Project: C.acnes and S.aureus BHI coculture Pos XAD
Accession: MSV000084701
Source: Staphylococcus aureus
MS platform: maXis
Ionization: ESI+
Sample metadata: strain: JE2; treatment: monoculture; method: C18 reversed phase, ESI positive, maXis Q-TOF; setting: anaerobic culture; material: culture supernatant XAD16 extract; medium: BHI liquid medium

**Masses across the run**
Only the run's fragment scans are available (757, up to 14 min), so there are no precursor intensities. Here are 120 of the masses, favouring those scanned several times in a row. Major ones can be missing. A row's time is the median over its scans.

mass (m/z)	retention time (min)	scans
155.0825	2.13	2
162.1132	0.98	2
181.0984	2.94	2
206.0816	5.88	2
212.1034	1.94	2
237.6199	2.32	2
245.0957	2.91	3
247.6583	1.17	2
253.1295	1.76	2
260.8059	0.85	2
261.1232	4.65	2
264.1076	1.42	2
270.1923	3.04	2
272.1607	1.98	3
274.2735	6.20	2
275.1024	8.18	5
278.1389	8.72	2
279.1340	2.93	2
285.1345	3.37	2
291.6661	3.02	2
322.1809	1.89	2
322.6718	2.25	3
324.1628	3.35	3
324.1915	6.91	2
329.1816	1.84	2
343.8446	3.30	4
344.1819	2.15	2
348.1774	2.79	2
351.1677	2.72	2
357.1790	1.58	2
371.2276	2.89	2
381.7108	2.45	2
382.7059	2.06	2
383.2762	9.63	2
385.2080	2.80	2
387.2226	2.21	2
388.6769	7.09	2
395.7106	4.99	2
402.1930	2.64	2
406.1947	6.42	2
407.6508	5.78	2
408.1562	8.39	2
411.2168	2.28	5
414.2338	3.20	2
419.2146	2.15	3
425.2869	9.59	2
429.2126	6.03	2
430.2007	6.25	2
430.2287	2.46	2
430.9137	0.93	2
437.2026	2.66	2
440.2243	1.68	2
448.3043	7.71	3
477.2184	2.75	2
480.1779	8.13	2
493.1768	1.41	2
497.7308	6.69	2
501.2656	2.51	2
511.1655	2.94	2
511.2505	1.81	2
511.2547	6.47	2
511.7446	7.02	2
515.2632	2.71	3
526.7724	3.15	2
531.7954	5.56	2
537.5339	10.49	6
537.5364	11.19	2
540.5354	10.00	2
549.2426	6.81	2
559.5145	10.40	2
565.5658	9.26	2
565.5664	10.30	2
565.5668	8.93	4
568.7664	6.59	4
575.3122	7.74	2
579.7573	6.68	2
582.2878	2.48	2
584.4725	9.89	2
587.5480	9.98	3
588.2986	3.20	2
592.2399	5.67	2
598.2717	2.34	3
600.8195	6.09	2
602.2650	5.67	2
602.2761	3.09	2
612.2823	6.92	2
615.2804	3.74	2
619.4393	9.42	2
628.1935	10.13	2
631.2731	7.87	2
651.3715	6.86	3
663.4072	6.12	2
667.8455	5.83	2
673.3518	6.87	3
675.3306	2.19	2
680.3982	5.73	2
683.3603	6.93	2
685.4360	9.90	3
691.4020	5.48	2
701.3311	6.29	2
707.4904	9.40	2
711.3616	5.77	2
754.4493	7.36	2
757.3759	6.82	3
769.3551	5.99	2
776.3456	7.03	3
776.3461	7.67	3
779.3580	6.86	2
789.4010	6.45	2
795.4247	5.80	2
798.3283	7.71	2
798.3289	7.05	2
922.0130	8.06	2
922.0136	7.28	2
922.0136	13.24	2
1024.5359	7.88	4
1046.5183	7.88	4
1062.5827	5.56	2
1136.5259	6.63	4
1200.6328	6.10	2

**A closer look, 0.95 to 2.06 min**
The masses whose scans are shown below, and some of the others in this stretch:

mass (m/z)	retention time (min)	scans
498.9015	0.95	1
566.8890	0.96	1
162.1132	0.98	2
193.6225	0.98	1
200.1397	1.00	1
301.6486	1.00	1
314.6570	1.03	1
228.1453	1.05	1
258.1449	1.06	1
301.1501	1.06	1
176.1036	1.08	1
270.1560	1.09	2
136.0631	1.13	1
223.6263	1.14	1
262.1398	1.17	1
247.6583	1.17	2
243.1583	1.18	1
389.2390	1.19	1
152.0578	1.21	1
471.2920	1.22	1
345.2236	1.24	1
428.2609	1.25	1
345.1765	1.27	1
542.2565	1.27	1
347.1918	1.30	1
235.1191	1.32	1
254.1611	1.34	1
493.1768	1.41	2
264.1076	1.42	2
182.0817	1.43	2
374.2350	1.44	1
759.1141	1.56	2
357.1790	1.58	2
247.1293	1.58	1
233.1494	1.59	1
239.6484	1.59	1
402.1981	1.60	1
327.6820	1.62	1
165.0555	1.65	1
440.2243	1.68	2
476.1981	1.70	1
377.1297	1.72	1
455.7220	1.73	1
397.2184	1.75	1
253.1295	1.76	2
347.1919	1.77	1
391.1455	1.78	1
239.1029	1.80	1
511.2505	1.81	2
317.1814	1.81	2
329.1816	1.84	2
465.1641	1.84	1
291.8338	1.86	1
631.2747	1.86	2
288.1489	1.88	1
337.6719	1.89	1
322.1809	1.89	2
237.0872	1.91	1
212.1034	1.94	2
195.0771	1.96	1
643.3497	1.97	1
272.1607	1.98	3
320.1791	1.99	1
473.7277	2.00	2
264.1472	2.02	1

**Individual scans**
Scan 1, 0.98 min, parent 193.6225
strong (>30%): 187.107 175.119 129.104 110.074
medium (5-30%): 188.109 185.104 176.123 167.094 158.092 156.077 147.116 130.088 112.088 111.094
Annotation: No annotation.

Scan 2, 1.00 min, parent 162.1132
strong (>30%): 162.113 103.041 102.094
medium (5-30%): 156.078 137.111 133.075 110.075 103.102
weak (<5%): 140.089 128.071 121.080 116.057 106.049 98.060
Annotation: The ion is C7H16NO3+. This scan alone may not settle the call. Some main peaks are unassigned, so the spectrum may be mixed.

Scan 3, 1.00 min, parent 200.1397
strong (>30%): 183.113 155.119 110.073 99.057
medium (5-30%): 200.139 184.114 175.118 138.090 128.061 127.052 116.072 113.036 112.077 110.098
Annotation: Tentative composition C9H18N3O2+. The call may need more than this one scan.
Annotated peaks:
- 110.098 C7H12N+ (C2H6N2O2 lost)
- 112.077 C6H10NO+ (C3H8N2O lost)
- 113.036 C4H5N2O2+ (C5H13N lost)
- 116.072 C5H10NO2+ (C4H8N2 lost)
- 127.052 C5H7N2O2+ (C4H11N lost)
- 155.119 C8H15N2O+ (CH3NO lost)
- 183.113 C9H15N2O2+ (NH3 lost)
- 200.139 precursor
Candidates for C9H17N3O2 [M+H]+, with the chance of each:
- 3-(4-aminobutyl)-6-methylpiperazine-2,5-dione, CC1NC(=O)C(CCCCN)NC1=O: 21%
- other: 79%

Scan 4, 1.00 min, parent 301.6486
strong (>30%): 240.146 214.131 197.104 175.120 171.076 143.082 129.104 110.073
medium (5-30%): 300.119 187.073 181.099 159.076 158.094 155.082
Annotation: Unassigned.

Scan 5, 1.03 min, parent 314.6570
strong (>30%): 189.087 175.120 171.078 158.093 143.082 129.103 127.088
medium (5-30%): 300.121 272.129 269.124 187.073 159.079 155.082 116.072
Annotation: No confident match or formula.

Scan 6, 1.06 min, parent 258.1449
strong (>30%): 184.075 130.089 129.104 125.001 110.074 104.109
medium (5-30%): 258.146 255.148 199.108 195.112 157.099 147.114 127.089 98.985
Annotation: Mass differences fit C5H7NO3 to 129.104. By mass alone: 129.104 C6H13N2O+.

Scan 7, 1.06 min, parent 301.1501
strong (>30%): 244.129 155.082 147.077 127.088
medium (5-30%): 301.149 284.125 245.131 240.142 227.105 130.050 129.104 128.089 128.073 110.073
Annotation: Likely formula C12H20N4O5 ([M+H]+, ion C12H21N4O5+).
Annotated peaks:
- 127.088 C6H11N2O+
- 129.104 C6H13N2O+
- 130.050 C5H8NO3+
- 147.077 C5H11N2O3+
- 155.082 C7H11N2O2+
- 227.105 C10H15N2O4+ (C2H6N2O lost)
- 284.125 C12H18N3O5+ (NH3 lost)
- 301.149 precursor
Candidates for C12H20N4O5 [M+H]+, with the chance of each:
- Gly-Pro-Gln, NCC(=O)N1CCCC1C(=O)NC(CCC(N)=O)C(=O)O: 49%
- other: 51%

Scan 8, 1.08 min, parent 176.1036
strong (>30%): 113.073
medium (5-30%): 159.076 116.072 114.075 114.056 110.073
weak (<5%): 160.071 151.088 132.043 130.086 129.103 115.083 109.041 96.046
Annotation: By mass alone: 116.072 C5H10NO2+, 114.056 C5H8NO2+.

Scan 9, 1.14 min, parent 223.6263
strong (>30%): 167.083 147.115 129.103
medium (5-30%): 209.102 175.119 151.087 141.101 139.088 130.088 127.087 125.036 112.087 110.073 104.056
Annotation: Unknown.

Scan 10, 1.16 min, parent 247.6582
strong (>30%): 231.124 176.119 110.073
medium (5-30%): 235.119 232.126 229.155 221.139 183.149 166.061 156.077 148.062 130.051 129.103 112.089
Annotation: Unassigned.

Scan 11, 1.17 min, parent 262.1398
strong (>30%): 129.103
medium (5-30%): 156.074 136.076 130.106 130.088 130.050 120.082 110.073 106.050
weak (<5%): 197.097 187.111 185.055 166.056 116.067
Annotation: By mass alone: 130.088 C6H12NO2+, 130.050 C5H8NO3+, 129.103 C6H13N2O+, 120.082 C8H10N+, 106.050 C3H8NO3+. Tentative formulas, best first: C10H20N3O5+ 0.23.

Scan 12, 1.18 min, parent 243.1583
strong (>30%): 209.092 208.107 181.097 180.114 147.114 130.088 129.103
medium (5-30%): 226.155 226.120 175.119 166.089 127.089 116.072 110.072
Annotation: Not annotated.

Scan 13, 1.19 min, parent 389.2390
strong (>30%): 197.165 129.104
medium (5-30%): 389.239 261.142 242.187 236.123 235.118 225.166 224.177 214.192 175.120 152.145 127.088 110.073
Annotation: Likely formula C17H32N4O6 ([M+H]+, ion C17H33N4O6+). Likely class: Polypeptides.
Annotated peaks:
- 110.073 C5H8N3+
- 127.088 C6H11N2O+
- 129.104 C6H13N2O+
- 152.145 C10H18N+
- 175.120 C6H15N4O2+
- 197.165 C11H21N2O+
- 214.192 C11H24N3O+
- 224.177 C12H22N3O+
- 235.118 C10H19O6+
- 242.187 C12H24N3O2+
- 389.239 precursor
Candidates for C17H32N4O6 [M+H]+, with the chance of each:
- Lys-Leu-Glu, CC(C)CC(NC(=O)C(N)CCCCN)C(=O)NC(CCC(=O)O)C(=O)O: 8%
- Lys-Ile-Glu, CCC(C)C(NC(=O)C(N)CCCCN)C(=O)NC(CCC(=O)O)C(=O)O: 6%
- other: 86%

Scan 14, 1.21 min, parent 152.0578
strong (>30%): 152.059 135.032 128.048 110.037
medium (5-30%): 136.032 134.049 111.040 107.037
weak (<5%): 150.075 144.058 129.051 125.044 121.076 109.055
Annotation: Mass differences fit NH3 to 135.032, H2O to 134.049, CH3NO to 107.037.

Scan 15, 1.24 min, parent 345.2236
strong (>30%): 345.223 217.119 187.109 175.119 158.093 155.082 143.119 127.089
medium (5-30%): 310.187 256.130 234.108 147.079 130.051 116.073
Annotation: By mass alone: 143.119 C7H15N2O+, 130.051 C5H8NO3+. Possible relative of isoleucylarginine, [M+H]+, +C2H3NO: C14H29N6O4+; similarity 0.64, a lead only.

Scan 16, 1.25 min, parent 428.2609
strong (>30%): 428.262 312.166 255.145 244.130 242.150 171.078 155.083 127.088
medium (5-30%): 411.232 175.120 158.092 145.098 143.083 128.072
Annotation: Likely formula C18H33N7O5 ([M+H]+, ion C18H34N7O5+). Likely class: Polypeptides.
Annotated peaks:
- 127.088 C6H11N2O+
- 128.072 C6H10NO2+
- 143.083 C6H11N2O2+
- 145.098 C6H13N2O2+
- 155.083 C7H11N2O2+
- 158.092 C6H12N3O2+
- 171.078 C7H11N2O3+
- 175.120 C6H15N4O2+
- 244.130 C10H18N3O4+
- 428.262 precursor

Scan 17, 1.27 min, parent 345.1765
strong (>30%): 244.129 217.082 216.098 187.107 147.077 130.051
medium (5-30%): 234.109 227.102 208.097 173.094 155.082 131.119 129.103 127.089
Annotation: Likely formula C14H24N4O6 ([M+H]+, ion C14H25N4O6+).
Annotated peaks:
- 129.103 C6H13N2O+
- 130.051 C5H8NO3+
- 131.119 C6H15N2O+
- 147.077 C5H11N2O3+
- 155.082 C7H11N2O2+
- 173.094 C7H13N2O3+
- 216.098 C8H14N3O4+
- 217.082 C8H13N2O5+
- 234.109 C8H16N3O5+

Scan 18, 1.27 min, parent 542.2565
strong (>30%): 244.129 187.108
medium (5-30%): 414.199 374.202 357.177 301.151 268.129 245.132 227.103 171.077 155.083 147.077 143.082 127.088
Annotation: By mass alone: 171.077 C7H11N2O3+, 147.077 C5H11N2O3+, 143.082 C6H11N2O2+, 127.088 C6H11N2O+.

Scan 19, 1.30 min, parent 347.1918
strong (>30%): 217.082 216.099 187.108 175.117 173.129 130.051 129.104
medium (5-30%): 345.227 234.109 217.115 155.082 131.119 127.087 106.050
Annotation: Likely formula C14H26N4O6 ([M+H]+, ion C14H27N4O6+). This scan alone may not settle the call.
Annotated peaks:
- 106.050 C3H8NO3+
- 127.087 C6H11N2O+
- 130.051 C5H8NO3+
- 131.119 C6H15N2O+
- 155.082 C7H11N2O2+
- 173.129 C8H17N2O2+
- 187.108 C8H15N2O3+
- 216.099 C8H14N3O4+
- 217.082 C8H13N2O5+
- 234.109 C8H16N3O5+
Candidates for C14H26N4O6 [M+H]+, with the chance of each:
- Ile-Gln-Ser, CCC(C)C(N)C(=O)NC(CCC(N)=O)C(=O)NC(CO)C(=O)O: 8%
- Leu-Gln-Ser, CC(C)CC(N)C(=O)NC(CCC(N)=O)C(=O)NC(CO)C(=O)O: 5%
- other: 87%

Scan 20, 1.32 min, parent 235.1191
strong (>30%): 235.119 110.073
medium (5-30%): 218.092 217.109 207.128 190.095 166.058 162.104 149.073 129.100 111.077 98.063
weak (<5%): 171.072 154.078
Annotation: Cyclo(his-pro), O=C1C(Cc2cnc[nH]2)N=C(O)C2CCCN12; C11H14N4O2, [M+H]+. No standard was run. This scan alone may not settle the call.
Annotated peaks:
- 217.109 C11H13N4O+ (H2O lost)
- 235.119 precursor
Candidates for C11H14N4O2 [M+H]+, with the chance of each:
- Cyclo(his-pro), O=C1C(Cc2cnc[nH]2)N=C(O)C2CCCN12: 92%
- other: 8%

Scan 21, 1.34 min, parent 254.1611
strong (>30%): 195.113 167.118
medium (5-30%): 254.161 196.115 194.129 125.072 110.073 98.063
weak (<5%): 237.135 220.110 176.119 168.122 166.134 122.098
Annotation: [M+H]+ of C11H19N5O2; a weak lead is Verpacamide A, NC(N)=NCCCC1NC(=O)C2CCCN2C1=O or something close to it. Likely class: Carboxylic acids and derivatives.
Annotated peaks:
- 125.072 C6H9N2O+
- 167.118 C9H15N2O+ (C2H5N3O lost)
- 194.129 C10H16N3O+ (CH4N2O lost)
- 195.113 C10H15N2O2+ (CH5N3 lost)
- 254.161 precursor

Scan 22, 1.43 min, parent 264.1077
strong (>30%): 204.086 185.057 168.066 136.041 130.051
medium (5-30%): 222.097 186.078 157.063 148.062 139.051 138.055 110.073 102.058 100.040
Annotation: Likely formula C10H17NO7 ([M+H]+, ion C10H18NO7+). This scan alone may not settle the call.
Annotated peaks:
- 100.040 C4H6NO2+
- 130.051 C5H8NO3+
- 136.041 C7H6NO2+
- 138.055 C7H8NO2+
- 148.062 C5H10NO4+
- 168.066 C8H10NO3+
- 222.097 C8H16NO6+ (C2H2O lost)

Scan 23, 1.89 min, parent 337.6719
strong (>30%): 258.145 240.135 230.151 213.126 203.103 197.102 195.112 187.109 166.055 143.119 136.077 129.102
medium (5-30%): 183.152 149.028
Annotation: By mass alone: 136.077 C8H10NO+.

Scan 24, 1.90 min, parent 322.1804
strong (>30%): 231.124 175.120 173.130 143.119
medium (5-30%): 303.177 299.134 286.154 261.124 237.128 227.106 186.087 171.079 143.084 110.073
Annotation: By mass alone: 143.119 C7H15N2O+.

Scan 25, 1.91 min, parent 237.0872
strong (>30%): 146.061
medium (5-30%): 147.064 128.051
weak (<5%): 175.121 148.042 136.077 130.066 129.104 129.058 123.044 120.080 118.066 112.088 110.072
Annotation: Likely formula C11H12N2O4 ([M+H]+, ion C11H13N2O4+).
Annotated peaks:
- 128.051 C9H6N+
- 146.061 C9H8NO+ (C2H5NO3 lost)
Candidates for C11H12N2O4 [M+H]+, with the chance of each:
- 3-(3-hydroxy-2-oxo-2,3-dihydro-1H-indol-3-yl)-alanine, NC(CC1(O)C(=O)Nc2ccccc21)C(=O)O: 22%
- Formylkynurenine, NC(CC(=O)c1ccccc1NC=O)C(=O)O: 11%
- other: 67%

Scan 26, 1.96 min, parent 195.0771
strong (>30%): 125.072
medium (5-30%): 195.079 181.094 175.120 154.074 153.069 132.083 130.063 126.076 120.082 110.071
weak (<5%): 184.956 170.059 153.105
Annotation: The ion is C9H11N2O3+. This scan alone may not settle the call.
Annotated peaks:
- 120.082 C8H10N+ (CHNO3 lost)
- 125.072 C6H9N2O+ (C3H2O2 lost)
- 154.074 C7H10N2O2+•
- 195.079 precursor

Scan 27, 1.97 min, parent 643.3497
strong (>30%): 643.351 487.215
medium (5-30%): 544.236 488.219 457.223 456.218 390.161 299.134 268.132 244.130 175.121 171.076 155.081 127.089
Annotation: Tentative composition C26H47N10O9+.
Annotated peaks:
- 171.076 C7H11N2O3+
- 487.215 C19H31N6O9+
- 544.236 C19H32N10O9+•
- 643.351 precursor

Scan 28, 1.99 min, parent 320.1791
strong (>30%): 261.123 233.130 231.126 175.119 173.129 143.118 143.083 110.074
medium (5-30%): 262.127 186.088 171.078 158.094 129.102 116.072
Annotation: Not annotated.

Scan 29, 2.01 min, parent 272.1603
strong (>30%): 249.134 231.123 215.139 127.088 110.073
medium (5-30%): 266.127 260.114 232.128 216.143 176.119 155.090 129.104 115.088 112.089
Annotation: Likely formula C12H21N3O4 ([M+H]+, ion C12H22N3O4+).
Annotated peaks:
- 115.088 C5H11N2O+
- 127.088 C6H11N2O+
- 176.119 C10H14N3+
- 215.139 C10H19N2O3+ (C2H3NO lost)
Candidates for C12H21N3O4 [M+H]+, with the chance of each:
- Gly-Pro-Val, CC(C)C(NC(=O)C1CCCN1C(=O)CN)C(=O)O: 29%
- other: 71%

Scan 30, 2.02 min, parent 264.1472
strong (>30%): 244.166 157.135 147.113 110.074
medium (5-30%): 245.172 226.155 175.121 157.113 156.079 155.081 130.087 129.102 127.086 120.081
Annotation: By mass alone: 157.135 C8H17N2O+, 147.113 C6H15N2O2+, 130.087 C6H12NO2+, 120.081 C8H10N+.

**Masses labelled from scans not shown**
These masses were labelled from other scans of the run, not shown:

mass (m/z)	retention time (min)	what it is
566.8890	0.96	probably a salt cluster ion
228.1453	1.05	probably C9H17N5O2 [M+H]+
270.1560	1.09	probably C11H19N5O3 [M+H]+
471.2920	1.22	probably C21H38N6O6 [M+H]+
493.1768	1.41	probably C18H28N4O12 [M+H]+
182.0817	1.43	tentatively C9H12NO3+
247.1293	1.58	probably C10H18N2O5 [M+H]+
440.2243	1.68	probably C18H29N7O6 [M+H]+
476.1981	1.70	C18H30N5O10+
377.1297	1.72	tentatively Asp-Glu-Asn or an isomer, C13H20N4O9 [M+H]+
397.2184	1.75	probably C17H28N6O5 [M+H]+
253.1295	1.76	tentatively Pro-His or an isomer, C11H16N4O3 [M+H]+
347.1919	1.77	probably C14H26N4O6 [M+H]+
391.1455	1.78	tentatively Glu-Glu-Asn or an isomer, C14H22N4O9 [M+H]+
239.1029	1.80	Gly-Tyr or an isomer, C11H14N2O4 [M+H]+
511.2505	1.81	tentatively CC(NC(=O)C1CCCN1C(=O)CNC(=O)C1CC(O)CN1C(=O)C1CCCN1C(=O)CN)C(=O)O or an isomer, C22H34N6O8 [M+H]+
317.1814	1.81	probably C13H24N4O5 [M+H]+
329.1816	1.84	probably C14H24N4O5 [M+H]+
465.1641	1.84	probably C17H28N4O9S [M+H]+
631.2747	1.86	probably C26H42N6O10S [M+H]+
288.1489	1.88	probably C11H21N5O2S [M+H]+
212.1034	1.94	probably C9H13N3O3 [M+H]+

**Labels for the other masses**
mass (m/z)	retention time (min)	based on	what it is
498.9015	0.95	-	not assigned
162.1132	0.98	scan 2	probably C7H16NO3+ (the spectrum may be mixed)
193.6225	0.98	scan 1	not assigned
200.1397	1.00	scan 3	tentatively C9H18N3O2+
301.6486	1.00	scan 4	not assigned
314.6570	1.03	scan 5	not assigned
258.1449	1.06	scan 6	not assigned
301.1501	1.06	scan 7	probably C12H20N4O5 [M+H]+
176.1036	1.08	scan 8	not assigned
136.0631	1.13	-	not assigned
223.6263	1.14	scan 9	not assigned
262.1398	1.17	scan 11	not assigned
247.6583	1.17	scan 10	not assigned
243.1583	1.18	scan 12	not assigned
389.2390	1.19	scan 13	probably C17H32N4O6 [M+H]+
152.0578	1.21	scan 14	not assigned
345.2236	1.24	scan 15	not assigned
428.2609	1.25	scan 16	probably C18H33N7O5 [M+H]+
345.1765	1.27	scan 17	probably C14H24N4O6 [M+H]+
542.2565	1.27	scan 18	not assigned
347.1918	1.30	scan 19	probably C14H26N4O6 [M+H]+
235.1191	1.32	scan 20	likely Cyclo(his-pro), C11H14N4O2 [M+H]+
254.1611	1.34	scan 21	tentatively Verpacamide A or an isomer, C11H19N5O2 [M+H]+
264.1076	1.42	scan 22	probably C10H17NO7 [M+H]+
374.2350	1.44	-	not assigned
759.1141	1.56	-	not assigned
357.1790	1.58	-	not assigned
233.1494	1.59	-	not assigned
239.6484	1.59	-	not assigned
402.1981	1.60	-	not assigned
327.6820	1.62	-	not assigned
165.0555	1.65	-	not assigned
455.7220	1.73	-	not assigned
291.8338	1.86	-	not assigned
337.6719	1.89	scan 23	not assigned
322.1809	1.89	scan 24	not assigned
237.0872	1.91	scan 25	probably C11H12N2O4 [M+H]+
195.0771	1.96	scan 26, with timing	probably [M+H-NH3]+ of the molecule that gives 212.1034 (C9H13N3O3)
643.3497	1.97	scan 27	tentatively C26H47N10O9+
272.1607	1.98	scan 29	probably C12H21N3O4 [M+H]+
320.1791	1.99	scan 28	not assigned
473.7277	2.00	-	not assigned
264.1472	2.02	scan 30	not assigned

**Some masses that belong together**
- At 1.94 min, 2 masses probably come from one molecule, C9H13N3O3: 212.1034 [M+H]+ and 195.0771 [M+H-NH3]+.